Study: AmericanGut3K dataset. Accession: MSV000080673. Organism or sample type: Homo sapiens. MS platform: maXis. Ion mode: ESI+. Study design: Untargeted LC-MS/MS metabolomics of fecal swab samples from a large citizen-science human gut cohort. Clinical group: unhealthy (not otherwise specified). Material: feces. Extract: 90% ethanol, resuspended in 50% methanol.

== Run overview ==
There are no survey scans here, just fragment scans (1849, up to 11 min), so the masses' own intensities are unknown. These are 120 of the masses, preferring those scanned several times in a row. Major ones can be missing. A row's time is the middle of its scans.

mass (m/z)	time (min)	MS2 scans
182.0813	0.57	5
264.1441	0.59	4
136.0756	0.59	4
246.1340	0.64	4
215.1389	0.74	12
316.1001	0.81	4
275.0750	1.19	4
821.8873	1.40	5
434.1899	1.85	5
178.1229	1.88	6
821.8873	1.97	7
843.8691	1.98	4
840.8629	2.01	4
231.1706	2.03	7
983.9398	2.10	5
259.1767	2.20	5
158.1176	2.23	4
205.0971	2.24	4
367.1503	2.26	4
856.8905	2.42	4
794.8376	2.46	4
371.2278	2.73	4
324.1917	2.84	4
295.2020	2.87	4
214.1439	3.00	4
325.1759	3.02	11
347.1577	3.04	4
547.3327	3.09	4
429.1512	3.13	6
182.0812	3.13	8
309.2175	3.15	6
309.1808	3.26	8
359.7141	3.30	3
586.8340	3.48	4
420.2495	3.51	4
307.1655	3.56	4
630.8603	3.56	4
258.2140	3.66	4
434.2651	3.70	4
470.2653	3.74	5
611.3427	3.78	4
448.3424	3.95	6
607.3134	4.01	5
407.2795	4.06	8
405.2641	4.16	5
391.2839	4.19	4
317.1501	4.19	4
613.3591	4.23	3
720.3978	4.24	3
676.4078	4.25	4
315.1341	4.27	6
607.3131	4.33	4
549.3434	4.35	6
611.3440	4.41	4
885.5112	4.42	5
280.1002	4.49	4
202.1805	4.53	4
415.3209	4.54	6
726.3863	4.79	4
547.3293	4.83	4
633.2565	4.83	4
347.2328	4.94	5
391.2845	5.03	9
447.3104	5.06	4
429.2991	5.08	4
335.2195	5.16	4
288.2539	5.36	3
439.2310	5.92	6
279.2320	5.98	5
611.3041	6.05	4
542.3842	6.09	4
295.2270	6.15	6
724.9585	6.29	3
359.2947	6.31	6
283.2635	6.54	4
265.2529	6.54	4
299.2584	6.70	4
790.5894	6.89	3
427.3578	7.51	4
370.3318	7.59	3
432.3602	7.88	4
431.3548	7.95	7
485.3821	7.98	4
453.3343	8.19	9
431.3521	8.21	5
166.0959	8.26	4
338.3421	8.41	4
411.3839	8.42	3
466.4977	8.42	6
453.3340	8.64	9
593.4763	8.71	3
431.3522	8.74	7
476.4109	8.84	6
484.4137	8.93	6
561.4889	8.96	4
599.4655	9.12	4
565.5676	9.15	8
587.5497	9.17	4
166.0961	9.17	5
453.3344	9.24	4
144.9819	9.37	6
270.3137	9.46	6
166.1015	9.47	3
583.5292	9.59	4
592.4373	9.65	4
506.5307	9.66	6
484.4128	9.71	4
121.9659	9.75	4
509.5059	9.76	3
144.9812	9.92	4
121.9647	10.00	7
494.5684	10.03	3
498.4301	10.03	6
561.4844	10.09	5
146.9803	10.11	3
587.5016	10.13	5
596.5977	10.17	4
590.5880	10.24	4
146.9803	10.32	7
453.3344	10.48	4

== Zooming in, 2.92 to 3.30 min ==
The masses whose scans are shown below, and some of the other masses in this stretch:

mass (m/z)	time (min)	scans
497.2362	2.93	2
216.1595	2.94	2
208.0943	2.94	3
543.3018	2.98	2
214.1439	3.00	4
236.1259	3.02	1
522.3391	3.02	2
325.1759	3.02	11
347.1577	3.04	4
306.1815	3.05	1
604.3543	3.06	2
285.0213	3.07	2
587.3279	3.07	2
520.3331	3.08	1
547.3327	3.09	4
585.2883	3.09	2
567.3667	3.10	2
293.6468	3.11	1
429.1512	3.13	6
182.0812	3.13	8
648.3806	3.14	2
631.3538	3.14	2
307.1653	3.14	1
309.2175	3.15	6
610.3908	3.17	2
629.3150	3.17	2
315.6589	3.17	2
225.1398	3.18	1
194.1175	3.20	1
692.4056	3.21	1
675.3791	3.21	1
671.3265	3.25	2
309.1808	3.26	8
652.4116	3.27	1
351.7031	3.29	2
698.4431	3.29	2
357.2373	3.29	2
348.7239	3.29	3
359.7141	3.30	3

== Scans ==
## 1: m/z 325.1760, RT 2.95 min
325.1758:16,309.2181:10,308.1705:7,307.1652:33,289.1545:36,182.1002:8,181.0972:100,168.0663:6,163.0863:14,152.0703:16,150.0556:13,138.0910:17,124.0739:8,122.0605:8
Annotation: Likely formula C16H24N2O5 ([M+H]+, ion C16H25N2O5+).
Peak formulas, by exact mass:
m/z 325.1758 C16H25N2O5+ precursor
m/z 307.1652 C16H23N2O4+ (H2O lost)
m/z 289.1545 C16H21N2O3+ (2 H2O lost)
m/z 181.0972 C9H13N2O2+
m/z 163.0863 C9H11N2O+
m/z 152.0703 C8H10NO2+
m/z 150.0556 C8H8NO2+
m/z 138.0910 C8H12NO+
m/z 122.0605 C7H8NO+

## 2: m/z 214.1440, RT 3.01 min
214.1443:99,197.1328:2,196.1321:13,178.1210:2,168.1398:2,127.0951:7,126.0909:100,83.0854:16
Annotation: The ion is C11H20NO3+.
Peak formulas, by exact mass:
m/z 214.1443 C11H20NO3+ precursor
m/z 196.1321 C11H18NO2+ (H2O lost)
m/z 126.0909 C7H12NO+ (C4H8O2 lost)
m/z 83.0854 C6H11+

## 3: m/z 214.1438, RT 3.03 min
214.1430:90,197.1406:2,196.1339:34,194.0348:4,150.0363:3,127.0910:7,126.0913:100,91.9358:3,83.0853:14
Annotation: Likely formula C11H19NO3 ([M+H]+, ion C11H20NO3+). A better scan would help confirm this.
Peak formulas, by exact mass:
m/z 214.1430 C11H20NO3+ precursor
m/z 126.0913 C7H12NO+ (C4H8O2 lost)
m/z 83.0853 C6H11+

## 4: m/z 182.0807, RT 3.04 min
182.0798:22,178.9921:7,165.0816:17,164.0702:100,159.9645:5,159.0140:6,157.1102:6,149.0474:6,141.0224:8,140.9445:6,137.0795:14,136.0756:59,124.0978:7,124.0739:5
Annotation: Likely formula C9H11NO3 ([M+H]+, ion C9H12NO3+). A better scan would help confirm this.
Peak formulas, by exact mass:
m/z 182.0798 C9H12NO3+ precursor
m/z 164.0702 C9H10NO2+ (H2O lost)
m/z 136.0756 C8H10NO+ (CH2O2 lost)

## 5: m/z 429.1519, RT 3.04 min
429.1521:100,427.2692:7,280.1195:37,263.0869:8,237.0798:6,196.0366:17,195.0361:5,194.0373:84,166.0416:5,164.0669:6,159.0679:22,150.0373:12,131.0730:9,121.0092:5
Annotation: Ion formula probably C22H26ClN4OS+.
Peak formulas, by exact mass:
m/z 429.1521 C22H26ClN4OS+ precursor
m/z 280.1195 C14H19ClN3O+
m/z 237.0798 C10H13N4OS+
m/z 166.0416 C9H9ClN+
m/z 159.0679 C7H12ClN2+
m/z 150.0373 C8H8NS+
m/z 131.0730 C9H9N+•

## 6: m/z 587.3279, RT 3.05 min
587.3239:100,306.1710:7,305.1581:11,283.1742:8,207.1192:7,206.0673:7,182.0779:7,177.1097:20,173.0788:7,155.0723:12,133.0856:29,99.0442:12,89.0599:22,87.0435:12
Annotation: Ion formula probably C26H51O14+. A better scan would help confirm this.

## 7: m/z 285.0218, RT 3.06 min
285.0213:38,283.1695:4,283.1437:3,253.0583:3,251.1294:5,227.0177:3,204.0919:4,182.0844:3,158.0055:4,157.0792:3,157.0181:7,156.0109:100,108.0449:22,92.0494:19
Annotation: Tentatively Sulfachloropyridazine, Nc1ccc(S(=O)(=O)Nc2ccc(Cl)nn2)cc1 (C10H9ClN4O2S, [M+H]+). Likely class: Benzene and substituted derivatives. A better scan would help confirm this.
Peak formulas, by exact mass:
m/z 285.0213 C10H10ClN4O2S+ precursor
m/z 157.0181 C4H5N4OS+
m/z 156.0109 C6H6NO2S+
m/z 108.0449 C6H6NO+
m/z 92.0494 C6H6N+
Ranked candidates for C10H9ClN4O2S [M+H]+:
0.58 Sulfachloropyridazine, Nc1ccc(S(=O)(=O)Nc2ccc(Cl)nn2)cc1
0.23 Sulfaclozine, Nc1ccc(S(=O)(=O)Nc2cncc(Cl)n2)cc1
0.19 none of these

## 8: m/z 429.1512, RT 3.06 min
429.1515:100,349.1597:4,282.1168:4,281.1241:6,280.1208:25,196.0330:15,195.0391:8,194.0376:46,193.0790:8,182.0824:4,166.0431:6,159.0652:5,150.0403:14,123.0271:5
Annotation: Tentatively CSc1ccccc1C(=N)N1CCN(CCc2cc3c(cc2Cl)NC(=O)C3)CC1 (C22H25ClN4OS, [M+H]+). Likely class: Indoles and derivatives.
Peak formulas, by exact mass:
m/z 429.1515 C22H26ClN4OS+ precursor
m/z 280.1208 C14H19ClN3O+
m/z 196.0330 C13H8S+•
m/z 194.0376 C8H8N3OS+
m/z 193.0790 C10H13N2S+
m/z 166.0431 C7H8N3S+
m/z 159.0652 C8H7N4+
Ranked candidates for C22H25ClN4OS [M+H]+:
0.61 CSc1ccccc1C(=N)N1CCN(CCc2cc3c(cc2Cl)NC(=O)C3)CC1
0.39 none of these

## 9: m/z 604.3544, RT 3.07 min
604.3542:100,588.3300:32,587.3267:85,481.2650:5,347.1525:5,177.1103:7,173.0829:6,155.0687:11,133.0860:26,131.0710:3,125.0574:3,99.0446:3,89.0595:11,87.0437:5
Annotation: Likely formula C26H50O14 ([M+NH4]+, ion C26H54NO14+).
Peak formulas, by exact mass:
m/z 604.3542 C26H54NO14+ precursor
m/z 587.3267 C26H51O14+ (NH3 lost)
m/z 347.1525 C12H27O11+
m/z 133.0860 C6H13O3+
m/z 99.0446 C5H7O2+
m/z 89.0595 C4H9O2+
m/z 87.0437 C4H7O2+
Ranked candidates for C26H50O14 [M+NH4]+:
0.10 OCCOCCOCCOCCOCCOC1COC2C(OCCOCCOCCOCCOCCO)COC12 (in silico)
0.04 O=C(CCCCC(=O)OCCOCCOCCOCCOCCO)OCCOCCOCCOCCOCCO (in silico)
0.86 none of these

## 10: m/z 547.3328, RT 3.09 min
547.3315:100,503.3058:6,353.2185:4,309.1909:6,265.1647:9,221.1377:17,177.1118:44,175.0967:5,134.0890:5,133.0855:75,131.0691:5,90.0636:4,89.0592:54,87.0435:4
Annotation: The ion is C24H51O13+. Likely class: Organooxygen compounds.
Peak formulas, by exact mass:
m/z 547.3315 C24H51O13+ precursor
m/z 503.3058 C22H47O12+ (C2H4O lost)
m/z 309.1909 C14H29O7+
m/z 265.1647 C12H25O6+
m/z 221.1377 C10H21O5+
m/z 177.1118 C8H17O4+
m/z 175.0967 C8H15O4+
m/z 133.0855 C6H13O3+
m/z 131.0691 C6H11O3+
m/z 89.0592 C4H9O2+
m/z 87.0435 C4H7O2+

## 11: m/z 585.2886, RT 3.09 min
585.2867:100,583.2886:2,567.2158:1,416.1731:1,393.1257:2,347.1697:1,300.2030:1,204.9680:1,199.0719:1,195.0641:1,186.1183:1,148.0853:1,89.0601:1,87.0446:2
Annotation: Ion formula probably C24H50KO13+. A better scan would help confirm this.

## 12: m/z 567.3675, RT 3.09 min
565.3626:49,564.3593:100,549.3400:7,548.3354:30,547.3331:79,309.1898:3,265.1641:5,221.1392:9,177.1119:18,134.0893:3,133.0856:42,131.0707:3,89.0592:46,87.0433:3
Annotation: By mass alone: 133.0856 C6H13O3+, 89.0592 C4H9O2+.

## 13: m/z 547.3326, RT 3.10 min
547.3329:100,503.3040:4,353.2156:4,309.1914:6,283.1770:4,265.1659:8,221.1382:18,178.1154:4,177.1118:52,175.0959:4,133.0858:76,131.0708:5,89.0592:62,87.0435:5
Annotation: The ion is C24H51O13+. Likely class: Organooxygen compounds.
Peak formulas, by exact mass:
m/z 547.3329 C24H51O13+ precursor
m/z 503.3040 C22H47O12+ (C2H4O lost)
m/z 353.2156 C16H33O8+
m/z 309.1914 C14H29O7+
m/z 221.1382 C10H21O5+
m/z 177.1118 C8H17O4+
m/z 175.0959 C8H15O4+
m/z 133.0858 C6H13O3+
m/z 131.0708 C6H11O3+
m/z 89.0592 C4H9O2+
m/z 87.0435 C4H7O2+

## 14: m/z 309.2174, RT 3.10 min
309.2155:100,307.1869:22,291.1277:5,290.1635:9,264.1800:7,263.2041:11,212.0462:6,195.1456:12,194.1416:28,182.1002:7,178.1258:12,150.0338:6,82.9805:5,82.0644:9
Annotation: Ion formula probably C17H29N2O3+. A better scan would help confirm this.

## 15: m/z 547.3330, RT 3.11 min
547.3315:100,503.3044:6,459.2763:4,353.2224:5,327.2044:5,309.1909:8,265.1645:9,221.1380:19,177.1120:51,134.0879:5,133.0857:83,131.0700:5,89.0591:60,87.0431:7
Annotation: The ion is C24H51O13+. Likely class: Organooxygen compounds.
Peak formulas, by exact mass:
m/z 547.3315 C24H51O13+ precursor
m/z 503.3044 C22H47O12+ (C2H4O lost)
m/z 309.1909 C14H29O7+
m/z 265.1645 C12H25O6+
m/z 221.1380 C10H21O5+
m/z 177.1120 C8H17O4+
m/z 133.0857 C6H13O3+
m/z 131.0700 C6H11O3+
m/z 89.0591 C4H9O2+
m/z 87.0431 C4H7O2+

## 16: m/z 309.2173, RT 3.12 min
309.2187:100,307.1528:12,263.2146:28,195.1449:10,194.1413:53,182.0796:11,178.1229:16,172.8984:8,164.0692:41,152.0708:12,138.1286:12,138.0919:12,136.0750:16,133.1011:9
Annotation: By mass alone: 152.0708 C8H10NO2+, 133.1011 C10H13+.

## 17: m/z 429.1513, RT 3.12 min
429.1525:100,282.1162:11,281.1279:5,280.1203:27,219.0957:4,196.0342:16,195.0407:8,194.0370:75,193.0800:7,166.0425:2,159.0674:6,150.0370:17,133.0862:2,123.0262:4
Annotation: Tentatively CSc1ccccc1C(=N)N1CCN(CCc2cc3c(cc2Cl)NC(=O)C3)CC1 (C22H25ClN4OS, [M+H]+). Likely class: Indoles and derivatives.
Peak formulas, by exact mass:
m/z 429.1525 C22H26ClN4OS+ precursor
m/z 282.1162 C19H19Cl+•
m/z 280.1203 C14H19ClN3O+
m/z 196.0342 C13H8S+•
m/z 193.0800 C9H18ClS+
m/z 159.0674 C7H12ClN2+
m/z 150.0370 C8H8NS+
m/z 123.0262 C7H7S+
Ranked candidates for C22H25ClN4OS [M+H]+:
0.63 CSc1ccccc1C(=N)N1CCN(CCc2cc3c(cc2Cl)NC(=O)C3)CC1
0.37 none of these

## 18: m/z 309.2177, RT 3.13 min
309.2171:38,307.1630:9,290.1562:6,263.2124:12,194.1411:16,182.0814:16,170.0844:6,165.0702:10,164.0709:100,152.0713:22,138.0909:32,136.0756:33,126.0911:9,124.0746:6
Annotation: Likely formula C17H28N2O3 ([M+H]+, ion C17H29N2O3+).
Peak formulas, by exact mass:
m/z 309.2171 C17H29N2O3+ precursor
m/z 263.2124 C16H27N2O+ (CH2O2 lost)
m/z 194.1411 C11H18N2O+•
m/z 182.0814 C9H12NO3+
m/z 165.0702 C13H9+
m/z 164.0709 C9H10NO2+
m/z 152.0713 C8H10NO2+
m/z 138.0909 C8H12NO+
m/z 136.0756 C8H10NO+
m/z 126.0911 C7H12NO+
m/z 124.0746 C7H10NO+

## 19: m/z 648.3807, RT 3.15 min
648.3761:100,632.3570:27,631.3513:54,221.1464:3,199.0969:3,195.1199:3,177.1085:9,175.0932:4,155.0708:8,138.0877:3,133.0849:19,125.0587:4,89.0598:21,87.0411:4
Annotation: Likely formula C28H54O15 ([M+NH4]+, ion C28H58NO15+).
Peak formulas, by exact mass:
m/z 648.3761 C28H58NO15+ precursor
m/z 631.3513 C28H55O15+ (NH3 lost)
m/z 199.0969 C10H15O4+
m/z 155.0708 C8H11O3+
m/z 133.0849 C6H13O3+
m/z 125.0587 C7H9O2+
m/z 89.0598 C4H9O2+
Ranked candidates for C28H54O15 [M+NH4]+:
0.08 OCCOCCOCCOCCOCCOCCOC1COC2C(OCCOCCOCCOCCOCCO)COC12 (in silico)
0.05 O=C(O)CCCCC(=O)OCCOCCOCCOCCOCCOCCOCCOCCOCCOCCOCCO
0.87 none of these

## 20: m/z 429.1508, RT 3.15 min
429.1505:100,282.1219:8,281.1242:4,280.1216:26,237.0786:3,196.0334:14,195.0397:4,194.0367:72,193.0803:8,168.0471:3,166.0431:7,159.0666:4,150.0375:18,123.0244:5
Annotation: Tentatively CSc1ccccc1C(=N)N1CCN(CCc2cc3c(cc2Cl)NC(=O)C3)CC1 (C22H25ClN4OS, [M+H]+). Likely class: Indoles and derivatives.
Peak formulas, by exact mass:
m/z 429.1505 C22H26ClN4OS+ precursor
m/z 280.1216 C14H19ClN3O+
m/z 237.0786 C12H14ClN2O+
m/z 196.0334 C13H8S+•
m/z 194.0367 C10H9ClNO+
m/z 193.0803 C9H18ClS+
m/z 166.0431 C7H8N3S+
m/z 159.0666 C8H7N4+
m/z 150.0375 C8H8NS+
Ranked candidates for C22H25ClN4OS [M+H]+:
0.63 CSc1ccccc1C(=N)N1CCN(CCc2cc3c(cc2Cl)NC(=O)C3)CC1
0.37 none of these

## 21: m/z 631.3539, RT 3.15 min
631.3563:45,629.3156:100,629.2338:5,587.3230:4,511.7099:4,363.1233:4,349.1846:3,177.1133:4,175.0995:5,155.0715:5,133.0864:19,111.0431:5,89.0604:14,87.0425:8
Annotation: Elutes with scan 19, and the two masses fit one molecule, C28H54O15, as [M+NH4]+ there and [M+H]+ here. So this ion is probably C28H55O15+.

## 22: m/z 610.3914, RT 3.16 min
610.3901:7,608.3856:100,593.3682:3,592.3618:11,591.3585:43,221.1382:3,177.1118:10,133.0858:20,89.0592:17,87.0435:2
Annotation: Tentatively HO-PEG13-OH, OCCOCCOCCOCCOCCOCCOCCOCCOCCOCCOCCOCCOCCO (C26H54O14, [M+NH4]+). The selected precursor is its M+2 isotope peak.

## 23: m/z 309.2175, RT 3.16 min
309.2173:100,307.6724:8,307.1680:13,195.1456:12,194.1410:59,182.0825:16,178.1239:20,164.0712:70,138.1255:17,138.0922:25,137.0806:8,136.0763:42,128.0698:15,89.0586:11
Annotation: Likely formula C17H28N2O3 ([M+H]+, ion C17H29N2O3+). A better scan would help confirm this.
Peak formulas, by exact mass:
m/z 309.2173 C17H29N2O3+ precursor
m/z 194.1410 C11H18N2O+•
m/z 164.0712 C9H10NO2+
m/z 136.0763 C8H10NO+
m/z 128.0698 C6H10NO2+

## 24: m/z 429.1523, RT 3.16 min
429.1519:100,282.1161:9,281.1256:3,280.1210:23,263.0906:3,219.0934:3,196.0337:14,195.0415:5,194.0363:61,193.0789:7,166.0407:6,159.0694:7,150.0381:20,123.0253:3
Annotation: Tentatively CSc1ccccc1C(=N)N1CCN(CCc2cc3c(cc2Cl)NC(=O)C3)CC1 (C22H25ClN4OS, [M+H]+). Likely class: Indoles and derivatives.
Peak formulas, by exact mass:
m/z 429.1519 C22H26ClN4OS+ precursor
m/z 282.1161 C19H19Cl+•
m/z 280.1210 C14H19ClN3O+
m/z 219.0934 C14H16Cl+
m/z 196.0337 C13H8S+•
m/z 194.0363 C10H9ClNO+
m/z 193.0789 C10H13N2S+
m/z 166.0407 C9H9ClN+
m/z 159.0694 C5H11N4S+
m/z 123.0253 C7H7S+
Ranked candidates for C22H25ClN4OS [M+H]+:
0.63 CSc1ccccc1C(=N)N1CCN(CCc2cc3c(cc2Cl)NC(=O)C3)CC1
0.37 none of these

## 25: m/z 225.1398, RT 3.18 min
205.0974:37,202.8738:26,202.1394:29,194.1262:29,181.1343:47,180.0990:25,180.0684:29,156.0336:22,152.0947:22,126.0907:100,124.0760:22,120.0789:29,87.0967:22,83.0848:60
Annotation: By mass alone: 83.0848 C6H11+.

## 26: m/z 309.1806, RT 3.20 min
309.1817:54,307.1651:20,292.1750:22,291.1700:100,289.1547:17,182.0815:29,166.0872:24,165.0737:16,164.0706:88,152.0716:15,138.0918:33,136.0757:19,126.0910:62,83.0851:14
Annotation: The ion is C16H25N2O4+.
Peak formulas, by exact mass:
m/z 309.1817 C16H25N2O4+ precursor
m/z 291.1700 C16H23N2O3+ (H2O lost)
m/z 182.0815 C9H12NO3+
m/z 164.0706 C9H10NO2+
m/z 138.0918 C8H12NO+
m/z 136.0757 C8H10NO+
m/z 126.0910 C7H12NO+
m/z 83.0851 C6H11+

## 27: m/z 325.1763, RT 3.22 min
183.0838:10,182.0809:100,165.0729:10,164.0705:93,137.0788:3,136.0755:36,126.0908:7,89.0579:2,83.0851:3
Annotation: Ion formula probably C16H25N2O5+. Another ion of the same compound would help confirm this.
Peak formulas, by exact mass:
m/z 182.0809 C9H12NO3+
m/z 164.0705 C9H10NO2+
m/z 136.0755 C8H10NO+
m/z 126.0908 C7H12NO+

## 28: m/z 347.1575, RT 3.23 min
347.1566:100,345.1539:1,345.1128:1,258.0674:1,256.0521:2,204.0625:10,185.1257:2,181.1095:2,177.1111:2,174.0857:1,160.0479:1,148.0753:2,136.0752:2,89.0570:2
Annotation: This mass peaks at the same time as that of scan 1, and the two masses fit one molecule, C16H24N2O5, as [M+H]+ there and [M+Na]+ here. That would make the ion C16H24N2NaO5+.
Peak formulas, by exact mass:
m/z 347.1566 C16H24N2NaO5+ precursor
m/z 204.0625 C9H11NNaO3+
m/z 185.1257 C7H18N2NaO2+
m/z 181.1095 C10H15NO2+•
m/z 177.1111 C8H17O4+
m/z 148.0753 C9H10NO+
m/z 136.0752 C8H10NO+
Ranked candidates for C16H24N2O5 [M+Na]+:
0.14 CC(C)CC(NC(=O)C(O)C(N)Cc1ccc(O)cc1)C(=O)O
0.86 none of these

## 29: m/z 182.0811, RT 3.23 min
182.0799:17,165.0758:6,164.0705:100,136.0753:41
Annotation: The ion is C9H12NO3+.
Peak formulas, by exact mass:
m/z 182.0799 C9H12NO3+ precursor
m/z 164.0705 C9H10NO2+ (H2O lost)
m/z 136.0753 C8H10NO+ (CH2O2 lost)

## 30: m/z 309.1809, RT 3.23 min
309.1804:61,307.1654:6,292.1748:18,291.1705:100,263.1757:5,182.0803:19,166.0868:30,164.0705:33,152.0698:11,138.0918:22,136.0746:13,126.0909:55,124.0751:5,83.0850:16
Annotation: The ion is C16H25N2O4+.
Peak formulas, by exact mass:
m/z 309.1804 C16H25N2O4+ precursor
m/z 291.1705 C16H23N2O3+ (H2O lost)
m/z 263.1757 C15H23N2O2+ (CH2O2 lost)
m/z 182.0803 C9H12NO3+
m/z 166.0868 C9H12NO2+
m/z 164.0705 C9H10NO2+
m/z 152.0698 C8H10NO2+
m/z 138.0918 C8H12NO+
m/z 136.0746 C8H10NO+
m/z 126.0909 C7H12NO+
m/z 124.0751 C7H10NO+
m/z 83.0850 C6H11+

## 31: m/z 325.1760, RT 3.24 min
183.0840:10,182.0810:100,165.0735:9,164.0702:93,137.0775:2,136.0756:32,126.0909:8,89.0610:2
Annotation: Ion formula probably C16H25N2O5+. Another ion of the same compound would help confirm this.
Peak formulas, by exact mass:
m/z 182.0810 C9H12NO3+
m/z 164.0702 C9H10NO2+
m/z 136.0756 C8H10NO+
m/z 126.0909 C7H12NO+

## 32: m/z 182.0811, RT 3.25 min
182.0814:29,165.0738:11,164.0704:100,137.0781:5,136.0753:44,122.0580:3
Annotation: Likely formula C9H11NO3 ([M+H]+, ion C9H12NO3+).
Peak formulas, by exact mass:
m/z 182.0814 C9H12NO3+ precursor
m/z 164.0704 C9H10NO2+ (H2O lost)
m/z 136.0753 C8H10NO+ (CH2O2 lost)

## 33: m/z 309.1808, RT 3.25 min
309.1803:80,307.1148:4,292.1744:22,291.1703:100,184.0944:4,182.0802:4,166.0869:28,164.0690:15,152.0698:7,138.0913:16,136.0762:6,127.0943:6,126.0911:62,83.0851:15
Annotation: The ion is C16H25N2O4+. A better scan would help confirm this.
Peak formulas, by exact mass:
m/z 309.1803 C16H25N2O4+ precursor
m/z 291.1703 C16H23N2O3+ (H2O lost)
m/z 166.0869 C9H12NO2+
m/z 152.0698 C8H10NO2+
m/z 138.0913 C8H12NO+
m/z 136.0762 C8H10NO+
m/z 126.0911 C7H12NO+
m/z 83.0851 C6H11+

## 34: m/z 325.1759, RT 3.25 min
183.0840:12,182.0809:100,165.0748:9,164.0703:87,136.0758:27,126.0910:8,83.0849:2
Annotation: Ion formula probably C16H25N2O5+. Another ion of the same compound would help confirm this.
Peak formulas, by exact mass:
m/z 182.0809 C9H12NO3+
m/z 164.0703 C9H10NO2+
m/z 136.0758 C8H10NO+
m/z 126.0910 C7H12NO+

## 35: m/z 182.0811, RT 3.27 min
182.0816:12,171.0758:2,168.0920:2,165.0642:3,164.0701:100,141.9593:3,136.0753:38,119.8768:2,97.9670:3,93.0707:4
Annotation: Likely formula C9H11NO3 ([M+H]+, ion C9H12NO3+). A better scan would help confirm this.
Peak formulas, by exact mass:
m/z 182.0816 C9H12NO3+ precursor
m/z 164.0701 C9H10NO2+ (H2O lost)
m/z 136.0753 C8H10NO+ (CH2O2 lost)

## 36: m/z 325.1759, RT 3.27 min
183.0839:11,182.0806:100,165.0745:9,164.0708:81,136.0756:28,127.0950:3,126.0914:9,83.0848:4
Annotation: Ion formula probably C16H25N2O5+. Another ion of the same compound would help confirm this.
Peak formulas, by exact mass:
m/z 182.0806 C9H12NO3+
m/z 164.0708 C9H10NO2+
m/z 136.0756 C8H10NO+
m/z 126.0914 C7H12NO+
m/z 83.0848 C6H11+

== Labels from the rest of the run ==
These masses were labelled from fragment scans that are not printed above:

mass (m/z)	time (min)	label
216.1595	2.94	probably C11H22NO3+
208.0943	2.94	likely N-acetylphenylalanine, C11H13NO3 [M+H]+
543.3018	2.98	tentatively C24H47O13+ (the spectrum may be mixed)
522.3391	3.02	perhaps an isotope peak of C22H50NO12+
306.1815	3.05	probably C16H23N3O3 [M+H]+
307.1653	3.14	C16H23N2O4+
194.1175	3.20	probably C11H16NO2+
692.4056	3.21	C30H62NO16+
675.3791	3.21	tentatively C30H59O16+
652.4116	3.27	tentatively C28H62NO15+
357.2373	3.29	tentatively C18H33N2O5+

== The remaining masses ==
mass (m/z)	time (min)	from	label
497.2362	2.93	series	probably an ethoxylated polymer, one of a series 44.026 Da apart in neutral mass
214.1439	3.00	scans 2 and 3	probably C11H19NO3 [M+H]+
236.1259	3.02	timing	probably [M+Na]+ of the molecule that gives 214.1439 (C11H19NO3)
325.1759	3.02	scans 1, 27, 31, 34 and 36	probably C16H24N2O5 [M+H]+
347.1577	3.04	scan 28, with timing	probably [M+Na]+ of the molecule that gives 325.1759 (C16H24N2O5)
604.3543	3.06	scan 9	probably C26H50O14 [M+NH4]+
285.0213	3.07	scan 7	tentatively Sulfachloropyridazine, C10H9ClN4O2S [M+H]+, often an added standard
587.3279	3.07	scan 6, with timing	probably [M+H]+ of the molecule that gives 604.3543 (C26H50O14)
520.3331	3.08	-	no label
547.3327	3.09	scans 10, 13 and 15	C24H51O13+
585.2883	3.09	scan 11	tentatively C24H50KO13+
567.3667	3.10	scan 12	no label
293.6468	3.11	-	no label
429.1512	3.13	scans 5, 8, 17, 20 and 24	tentatively CSc1ccccc1C(=N)N1CCN(CCc2cc3c(cc2Cl)NC(=O)C3)CC1, C22H25ClN4OS [M+H]+
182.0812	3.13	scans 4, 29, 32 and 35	probably C9H11NO3 [M+H]+
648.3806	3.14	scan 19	probably C28H54O15 [M+NH4]+
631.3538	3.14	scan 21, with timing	probably [M+H]+ of the molecule that gives 648.3806 (C28H54O15)
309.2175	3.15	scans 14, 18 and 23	probably C17H28N2O3 [M+H]+
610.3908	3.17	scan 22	perhaps an isotope peak of C26H58NO14+
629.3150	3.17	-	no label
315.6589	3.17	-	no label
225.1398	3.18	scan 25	no label
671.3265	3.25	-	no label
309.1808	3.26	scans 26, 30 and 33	C16H25N2O4+
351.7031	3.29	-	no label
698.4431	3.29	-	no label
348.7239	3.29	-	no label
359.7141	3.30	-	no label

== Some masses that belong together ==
- At 3.00 min, 2 masses probably come from one molecule, C11H19NO3: 214.1439 [M+H]+ and 236.1259 [M+Na]+.
- At 3.02 min, 2 masses probably come from one molecule, C16H24N2O5: 325.1759 [M+H]+ and 347.1577 [M+Na]+.
- At 3.06 min, 2 masses probably come from one molecule, C26H50O14: 604.3543 [M+NH4]+ and 587.3279 [M+H]+.
- At 3.14 min, 2 masses probably come from one molecule, C28H54O15: 648.3806 [M+NH4]+ and 631.3538 [M+H]+.